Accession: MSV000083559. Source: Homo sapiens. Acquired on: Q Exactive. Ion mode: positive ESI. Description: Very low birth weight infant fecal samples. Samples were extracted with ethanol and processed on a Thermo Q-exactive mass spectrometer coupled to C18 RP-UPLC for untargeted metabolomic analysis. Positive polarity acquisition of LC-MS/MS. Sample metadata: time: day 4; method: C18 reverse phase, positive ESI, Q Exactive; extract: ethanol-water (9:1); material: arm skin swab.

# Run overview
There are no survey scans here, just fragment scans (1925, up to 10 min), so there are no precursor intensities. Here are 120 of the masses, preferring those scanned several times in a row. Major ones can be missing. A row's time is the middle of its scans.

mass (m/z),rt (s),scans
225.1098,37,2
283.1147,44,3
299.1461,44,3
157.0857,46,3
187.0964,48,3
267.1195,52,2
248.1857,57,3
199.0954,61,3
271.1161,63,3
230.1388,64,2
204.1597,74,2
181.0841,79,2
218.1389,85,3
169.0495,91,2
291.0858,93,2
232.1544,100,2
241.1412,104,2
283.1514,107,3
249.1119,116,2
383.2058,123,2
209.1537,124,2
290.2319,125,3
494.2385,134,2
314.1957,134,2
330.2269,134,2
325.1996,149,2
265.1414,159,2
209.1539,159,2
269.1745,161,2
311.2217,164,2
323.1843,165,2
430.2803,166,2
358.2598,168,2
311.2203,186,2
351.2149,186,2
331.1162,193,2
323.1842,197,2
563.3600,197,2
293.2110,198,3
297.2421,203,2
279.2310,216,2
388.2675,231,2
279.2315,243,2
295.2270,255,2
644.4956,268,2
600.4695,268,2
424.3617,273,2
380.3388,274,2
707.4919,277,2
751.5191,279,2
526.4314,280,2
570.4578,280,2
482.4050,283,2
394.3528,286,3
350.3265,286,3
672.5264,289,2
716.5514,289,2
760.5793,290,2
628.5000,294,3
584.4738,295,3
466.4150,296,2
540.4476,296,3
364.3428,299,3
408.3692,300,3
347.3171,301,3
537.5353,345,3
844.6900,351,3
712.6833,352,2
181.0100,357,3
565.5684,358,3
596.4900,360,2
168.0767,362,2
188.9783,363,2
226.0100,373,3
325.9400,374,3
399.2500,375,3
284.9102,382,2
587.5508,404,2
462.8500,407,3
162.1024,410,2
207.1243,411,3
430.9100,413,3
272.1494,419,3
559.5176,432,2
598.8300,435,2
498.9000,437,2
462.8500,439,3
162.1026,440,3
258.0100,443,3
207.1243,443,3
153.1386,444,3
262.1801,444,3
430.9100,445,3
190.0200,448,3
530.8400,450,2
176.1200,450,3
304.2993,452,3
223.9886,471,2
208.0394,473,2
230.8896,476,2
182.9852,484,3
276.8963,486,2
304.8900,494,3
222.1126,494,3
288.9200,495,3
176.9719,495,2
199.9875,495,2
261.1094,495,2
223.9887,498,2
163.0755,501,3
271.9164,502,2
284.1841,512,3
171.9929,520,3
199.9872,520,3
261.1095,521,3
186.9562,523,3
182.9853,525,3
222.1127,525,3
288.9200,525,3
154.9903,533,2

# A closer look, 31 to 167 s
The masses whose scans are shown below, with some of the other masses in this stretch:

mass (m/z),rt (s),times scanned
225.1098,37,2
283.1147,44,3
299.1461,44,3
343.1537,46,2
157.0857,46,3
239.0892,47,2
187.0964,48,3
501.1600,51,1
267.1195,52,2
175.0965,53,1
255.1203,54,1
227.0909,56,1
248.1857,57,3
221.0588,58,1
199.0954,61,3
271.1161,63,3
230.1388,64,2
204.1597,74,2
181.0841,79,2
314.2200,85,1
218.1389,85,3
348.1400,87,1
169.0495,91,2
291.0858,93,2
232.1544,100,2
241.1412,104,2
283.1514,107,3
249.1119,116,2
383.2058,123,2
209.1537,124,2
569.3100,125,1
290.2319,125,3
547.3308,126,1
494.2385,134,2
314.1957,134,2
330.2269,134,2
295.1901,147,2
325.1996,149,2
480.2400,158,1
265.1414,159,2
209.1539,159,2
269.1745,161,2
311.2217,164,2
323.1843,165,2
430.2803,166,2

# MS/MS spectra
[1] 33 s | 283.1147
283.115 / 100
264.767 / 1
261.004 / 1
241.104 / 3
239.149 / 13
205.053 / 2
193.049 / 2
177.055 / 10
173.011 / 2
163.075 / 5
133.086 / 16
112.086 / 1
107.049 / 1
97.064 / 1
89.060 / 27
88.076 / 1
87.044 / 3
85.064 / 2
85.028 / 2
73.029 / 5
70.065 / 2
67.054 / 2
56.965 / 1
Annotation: Ion formula probably C12H20NaO6+.
Fragment ions:
  67.054: C5H7+
  73.029: C3H5O2+
  85.028: C4H5O2+
  85.064: C5H9O+
  87.044: C4H7O2+
  89.060: C4H9O2+
  97.064: C6H9O+
  107.049: C7H7O+
  133.086: C6H13O3+
  163.075: C10H11O2+
  177.055: C10H9O3+
  241.104: C10H18NaO5+ (loss of C2H2O)
  283.115: C12H20NaO6+ precursor

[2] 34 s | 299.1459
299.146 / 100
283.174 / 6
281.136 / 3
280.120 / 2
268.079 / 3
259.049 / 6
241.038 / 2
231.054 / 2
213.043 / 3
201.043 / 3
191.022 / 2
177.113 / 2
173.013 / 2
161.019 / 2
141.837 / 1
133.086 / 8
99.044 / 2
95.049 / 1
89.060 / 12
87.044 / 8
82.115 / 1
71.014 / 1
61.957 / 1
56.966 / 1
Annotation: C13H24NaO6+; most likely C13H24O6 as [M+Na]+. No structure assigned. A better scan would help confirm this.
Fragment ions:
  71.014: C3H3O2+
  87.044: C4H7O2+
  89.060: C4H9O2+
  95.049: C6H7O+
  99.044: C5H7O2+
  133.086: C6H13O3+
  177.113: C8H17O4+
  281.136: C13H22NaO5+ (loss of H2O)
  299.146: C13H24NaO6+ precursor

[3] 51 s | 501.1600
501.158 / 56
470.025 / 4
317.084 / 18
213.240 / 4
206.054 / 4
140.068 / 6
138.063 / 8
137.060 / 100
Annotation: Tentatively Kelampayoside A, COc1cc(OC2OC(COC3OCC(O)(CO)C3O)C(O)C(O)C2O)cc(OC)c1OC or a related isomer (C20H30O13, [M+Na]+).
Fragment ions:
  137.060: C8H9O2+
  317.084: C11H18NaO9+
  501.158: C20H30NaO13+ precursor
Candidates for C20H30O13 [M+Na]+, with the chance of each:
  Kelampayoside A, COc1cc(OC2OC(COC3OCC(O)(CO)C3O)C(O)C(O)C2O)cc(OC)c1OC 0.10
  COc1cc(OC2OC(COC3OCC(O)C(O)C3O)C(O)C(O)C2O)cc(OC)c1OC 0.05
  not listed 0.85

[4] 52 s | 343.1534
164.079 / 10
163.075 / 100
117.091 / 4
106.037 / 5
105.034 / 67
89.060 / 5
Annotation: Tentatively Di(propylene glycol) dibenzoate, CC(COCC(C)OC(=O)c1ccccc1)OC(=O)c1ccccc1 (C20H22O5, [M+H]+).
Fragment ions:
  105.034: C7H5O+
  117.091: C6H13O2+
  163.075: C10H11O2+
Candidates for C20H22O5 [M+H]+, with the chance of each:
  Di(propylene glycol) dibenzoate, CC(COCC(C)OC(=O)c1ccccc1)OC(=O)c1ccccc1 0.61
  2-(2-benzoyloxypropoxy)propyl benzoate, CC(COC(=O)c1ccccc1)OCC(C)OC(=O)c1ccccc1 0.11
  3-(3-benzoyloxypropoxy)propyl benzoate, O=C(OCCCOCCCOC(=O)c1ccccc1)c1ccccc1 0.10
  2-(1-benzoyloxypropan-2-yloxy)propyl benzoate, CC(COC(=O)c1ccccc1)OC(C)COC(=O)c1ccccc1 0.09
  not listed 0.09

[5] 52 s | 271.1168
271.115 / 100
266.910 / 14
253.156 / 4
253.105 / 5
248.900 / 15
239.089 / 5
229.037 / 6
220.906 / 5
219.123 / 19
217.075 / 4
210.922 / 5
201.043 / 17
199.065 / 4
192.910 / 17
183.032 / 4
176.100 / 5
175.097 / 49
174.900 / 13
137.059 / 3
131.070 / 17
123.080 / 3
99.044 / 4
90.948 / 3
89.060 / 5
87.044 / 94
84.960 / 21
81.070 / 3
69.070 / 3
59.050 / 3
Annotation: Ion formula probably C11H20NaO6+. A better scan would help confirm this.
Fragment ions:
  87.044: C4H7O2+
  89.060: C4H9O2+
  99.044: C5H7O2+
  131.070: C6H11O3+
  175.097: C8H15O4+ (loss of C3H5NaO2)
  219.123: C10H19O5+ (loss of CHNaO)
  239.089: C10H16NaO5+ (loss of CH4O)
  253.105: C11H18NaO5+ (loss of H2O)
  271.115: C11H20NaO6+ precursor

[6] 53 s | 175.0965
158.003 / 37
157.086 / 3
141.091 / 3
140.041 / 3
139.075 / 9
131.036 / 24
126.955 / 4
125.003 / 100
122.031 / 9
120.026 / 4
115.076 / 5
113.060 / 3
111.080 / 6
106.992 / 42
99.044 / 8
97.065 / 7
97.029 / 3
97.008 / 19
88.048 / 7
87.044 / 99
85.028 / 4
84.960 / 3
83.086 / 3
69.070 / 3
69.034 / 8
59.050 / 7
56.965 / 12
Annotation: C8H15O4+; most likely C8H14O4 as [M+H]+. No structure assigned. Some main peaks are unassigned, so the spectrum may be mixed.

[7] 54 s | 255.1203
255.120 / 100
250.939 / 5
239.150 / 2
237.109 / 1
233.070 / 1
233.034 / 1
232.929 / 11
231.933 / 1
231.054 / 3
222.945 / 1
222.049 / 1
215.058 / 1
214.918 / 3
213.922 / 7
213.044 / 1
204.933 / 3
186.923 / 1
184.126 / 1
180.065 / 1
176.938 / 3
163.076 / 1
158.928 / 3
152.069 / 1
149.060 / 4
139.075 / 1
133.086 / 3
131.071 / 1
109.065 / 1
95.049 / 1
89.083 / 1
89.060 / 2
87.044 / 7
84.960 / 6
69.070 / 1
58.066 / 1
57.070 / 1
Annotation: C11H20NaO5+; most likely C11H20O5 as [M+Na]+. No structure assigned.

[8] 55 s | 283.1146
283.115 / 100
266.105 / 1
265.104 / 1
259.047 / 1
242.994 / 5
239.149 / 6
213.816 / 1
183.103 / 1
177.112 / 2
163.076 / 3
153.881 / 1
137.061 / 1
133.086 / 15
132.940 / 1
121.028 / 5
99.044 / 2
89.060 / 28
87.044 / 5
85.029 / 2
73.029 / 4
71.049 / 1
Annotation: Ion formula probably C12H20NaO6+.
Fragment ions:
  71.049: C4H7O+
  73.029: C3H5O2+
  85.029: C4H5O2+
  87.044: C4H7O2+
  89.060: C4H9O2+
  99.044: C5H7O2+
  121.028: C7H5O2+
  133.086: C6H13O3+
  137.061: C8H9O2+
  163.076: C10H11O2+
  177.112: C8H17O4+
  265.104: C12H18NaO5+ (loss of H2O)
  283.115: C12H20NaO6+ precursor

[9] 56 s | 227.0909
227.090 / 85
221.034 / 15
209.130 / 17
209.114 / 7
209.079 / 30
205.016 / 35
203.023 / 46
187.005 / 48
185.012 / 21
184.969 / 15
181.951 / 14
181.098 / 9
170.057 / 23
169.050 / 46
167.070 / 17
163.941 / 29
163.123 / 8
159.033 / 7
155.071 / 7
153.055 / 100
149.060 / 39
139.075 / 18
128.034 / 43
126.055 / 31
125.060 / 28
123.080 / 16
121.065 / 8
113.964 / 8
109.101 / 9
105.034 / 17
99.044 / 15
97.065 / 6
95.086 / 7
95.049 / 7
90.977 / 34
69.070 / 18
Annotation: Ion formula probably C11H15O5+.

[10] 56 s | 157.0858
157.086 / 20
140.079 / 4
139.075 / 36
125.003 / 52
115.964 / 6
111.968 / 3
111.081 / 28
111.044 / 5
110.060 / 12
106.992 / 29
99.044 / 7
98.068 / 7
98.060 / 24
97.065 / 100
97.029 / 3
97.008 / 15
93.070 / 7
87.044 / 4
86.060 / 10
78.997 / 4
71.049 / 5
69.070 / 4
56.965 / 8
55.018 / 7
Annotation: Composition C8H13O3+; not identified further. A better scan would help confirm this.
Fragment ions:
  55.018: C3H3O+
  71.049: C4H7O+ (loss of C4H6O2)
  87.044: C4H7O2+ (loss of C4H6O)
  93.070: C7H9+ (loss of CH2O2 + H2O)
  97.065: C6H9O+ (loss of C2H4O2)
  99.044: C5H7O2+ (loss of C3H6O)
  111.044: C6H7O2+ (loss of C2H6O)
  111.081: C7H11O+ (loss of CH2O2)
  139.075: C8H11O2+ (loss of H2O)
  157.086: C8H13O3+ precursor

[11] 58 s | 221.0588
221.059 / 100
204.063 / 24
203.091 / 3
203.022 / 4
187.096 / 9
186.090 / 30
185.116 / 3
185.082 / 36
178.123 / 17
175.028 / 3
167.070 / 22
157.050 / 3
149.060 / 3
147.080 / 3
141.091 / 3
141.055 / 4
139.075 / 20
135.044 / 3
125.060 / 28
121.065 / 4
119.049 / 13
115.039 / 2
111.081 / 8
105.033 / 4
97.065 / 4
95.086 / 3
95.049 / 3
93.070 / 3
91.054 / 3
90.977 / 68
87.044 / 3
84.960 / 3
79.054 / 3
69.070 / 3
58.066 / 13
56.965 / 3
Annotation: Ion formula probably C10H10ClN4+. A better scan would help confirm this.

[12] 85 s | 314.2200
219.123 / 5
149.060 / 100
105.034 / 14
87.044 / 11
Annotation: By mass alone: 87.044 C4H7O2+.

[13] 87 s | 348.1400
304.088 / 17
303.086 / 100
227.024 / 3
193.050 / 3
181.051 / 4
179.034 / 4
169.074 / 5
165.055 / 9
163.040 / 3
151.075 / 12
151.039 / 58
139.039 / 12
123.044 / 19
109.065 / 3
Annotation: By mass alone: 139.039 C7H7O3+, 123.044 C7H7O2+.

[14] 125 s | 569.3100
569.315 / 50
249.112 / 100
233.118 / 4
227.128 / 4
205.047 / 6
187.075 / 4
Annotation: Candidate ion formulas, none certain: C26H50O11P+, score 0.32; C31H46NaO8+, score 0.19.

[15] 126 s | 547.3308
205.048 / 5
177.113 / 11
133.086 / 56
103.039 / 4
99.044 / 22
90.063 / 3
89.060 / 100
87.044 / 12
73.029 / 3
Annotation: [M+H]+ of C24H50O13, probably dodecaethylene glycol, OCCOCCOCCOCCOCCOCCOCCOCCOCCOCCOCCOCCO. Likely class: Organooxygen compounds.
Fragment ions:
  87.044: C4H7O2+
  89.060: C4H9O2+
  99.044: C5H7O2+
  133.086: C6H13O3+
  177.113: C8H17O4+
Candidates for C24H50O13 [M+H]+, with the chance of each:
  dodecaethylene glycol, OCCOCCOCCOCCOCCOCCOCCOCCOCCOCCOCCOCCO 0.82
  not listed 0.18

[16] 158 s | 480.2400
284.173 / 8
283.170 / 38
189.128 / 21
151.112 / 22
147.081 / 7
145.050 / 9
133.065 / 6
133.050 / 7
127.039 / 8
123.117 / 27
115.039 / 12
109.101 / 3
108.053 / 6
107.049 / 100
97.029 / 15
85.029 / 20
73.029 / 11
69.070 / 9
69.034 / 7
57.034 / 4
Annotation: Candidate ion formulas, none certain: C28H34NO6+, score 0.13. By mass alone: 123.117 C9H15+, 115.039 C5H7O3+, 85.029 C4H5O2+, 73.029 C3H5O2+, 69.070 C5H9+, 69.034 C4H5O+.

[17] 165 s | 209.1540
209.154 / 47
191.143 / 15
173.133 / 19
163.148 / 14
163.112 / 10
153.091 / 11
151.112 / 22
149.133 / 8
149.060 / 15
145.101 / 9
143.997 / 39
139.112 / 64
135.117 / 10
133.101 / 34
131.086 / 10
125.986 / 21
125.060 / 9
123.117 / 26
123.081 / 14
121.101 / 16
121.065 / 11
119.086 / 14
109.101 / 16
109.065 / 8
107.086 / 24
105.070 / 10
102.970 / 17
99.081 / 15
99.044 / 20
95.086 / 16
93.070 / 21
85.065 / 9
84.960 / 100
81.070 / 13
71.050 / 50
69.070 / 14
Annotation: C13H21O2+; most likely C13H20O2 as [M+H]+. No structure assigned.
Fragment ions:
  69.070: C5H9+
  71.050: C4H7O+
  81.070: C6H9+
  85.065: C5H9O+
  93.070: C7H9+
  95.086: C7H11+
  99.044: C5H7O2+
  99.081: C6H11O+
  105.070: C8H9+
  107.086: C8H11+
  109.065: C7H9O+
  109.101: C8H13+
  119.086: C9H11+ (loss of C4H10O2)
  121.065: C8H9O+ (loss of C5H12O)
  121.101: C9H13+ (loss of C4H8O2)
  123.081: C8H11O+ (loss of C5H10O)
  123.117: C9H15+ (loss of C4H6O2)
  125.060: C7H9O2+ (loss of C6H12)
  131.086: C10H11+
  133.101: C10H13+ (loss of C3H8O2)
  135.117: C10H15+ (loss of C3H6O2)
  139.112: C9H15O+ (loss of C4H6O)
  145.101: C11H13+
  149.133: C11H17+ (loss of C2H4O2)
  151.112: C10H15O+ (loss of C3H6O)
  153.091: C9H13O2+ (loss of C4H8)
  163.112: C11H15O+ (loss of C2H6O)
  163.148: C12H19+ (loss of CH2O2)
  173.133: C13H17+ (loss of 2 H2O)
  191.143: C13H19O+ (loss of H2O)
  209.154: C13H21O2+ precursor
Candidates for C13H20O2 [M+H]+, with the chance of each:
  CC(=O)C=CC12OC1(C)CCCC2(C)C 0.22
  CC(=O)C=CC1C(C)(C)CCC2OC21C 0.04
  CC(=O)C=CC1C(C)=C(O)CCC1(C)C 0.04
  not listed 0.70

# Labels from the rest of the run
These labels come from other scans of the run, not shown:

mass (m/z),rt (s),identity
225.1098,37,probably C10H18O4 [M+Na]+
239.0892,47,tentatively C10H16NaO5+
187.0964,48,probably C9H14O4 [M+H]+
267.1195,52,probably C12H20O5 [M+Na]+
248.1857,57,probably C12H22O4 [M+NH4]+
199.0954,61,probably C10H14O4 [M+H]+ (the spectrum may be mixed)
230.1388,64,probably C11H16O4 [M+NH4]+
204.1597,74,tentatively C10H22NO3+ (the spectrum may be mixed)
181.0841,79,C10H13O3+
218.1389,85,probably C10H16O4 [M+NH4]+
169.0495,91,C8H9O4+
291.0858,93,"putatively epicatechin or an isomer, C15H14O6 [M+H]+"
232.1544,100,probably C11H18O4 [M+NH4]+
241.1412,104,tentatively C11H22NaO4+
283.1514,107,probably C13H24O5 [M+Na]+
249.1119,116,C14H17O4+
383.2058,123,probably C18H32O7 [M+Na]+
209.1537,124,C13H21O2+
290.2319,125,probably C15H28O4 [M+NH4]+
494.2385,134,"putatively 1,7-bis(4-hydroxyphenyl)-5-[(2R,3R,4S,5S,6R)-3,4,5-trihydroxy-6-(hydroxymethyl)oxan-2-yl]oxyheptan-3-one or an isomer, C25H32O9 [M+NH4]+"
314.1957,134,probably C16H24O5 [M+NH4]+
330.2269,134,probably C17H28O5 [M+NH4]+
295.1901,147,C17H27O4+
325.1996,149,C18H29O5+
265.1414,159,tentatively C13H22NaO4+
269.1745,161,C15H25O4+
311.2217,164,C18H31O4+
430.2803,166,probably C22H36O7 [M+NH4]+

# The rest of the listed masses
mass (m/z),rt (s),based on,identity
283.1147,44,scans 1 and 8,tentatively C12H20NaO6+
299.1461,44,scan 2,probably C13H24O6 [M+Na]+
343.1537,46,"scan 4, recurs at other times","tentatively Di(propylene glycol) dibenzoate, C20H22O5 [M+H]+, usually a lab contaminant (perhaps background, or a peak's tail)"
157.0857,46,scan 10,probably C8H13O3+
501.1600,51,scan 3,"tentatively Kelampayoside A or an isomer, C20H30O13 [M+Na]+"
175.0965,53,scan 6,probably C8H14O4 [M+H]+ (the spectrum may be mixed)
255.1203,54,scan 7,probably C11H20O5 [M+Na]+
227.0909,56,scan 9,tentatively C11H15O5+
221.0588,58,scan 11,tentatively C10H10ClN4+
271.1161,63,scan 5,tentatively C11H20NaO6+
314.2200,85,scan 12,unlabelled
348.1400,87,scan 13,unlabelled
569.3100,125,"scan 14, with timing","probably [M+Na]+ of the molecule that gives 547.3308 (likely dodecaethylene glycol), usually a lab contaminant"
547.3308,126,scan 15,"likely dodecaethylene glycol, C24H50O13 [M+H]+, usually a lab contaminant"
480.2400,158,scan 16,unlabelled
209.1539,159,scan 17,probably C13H20O2 [M+H]+
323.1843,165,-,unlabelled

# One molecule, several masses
- At 126 s, 2 masses probably come from one molecule, likely dodecaethylene glycol (C24H50O13), usually a lab contaminant: 547.3308 [M+H]+ and 569.3100 [M+Na]+.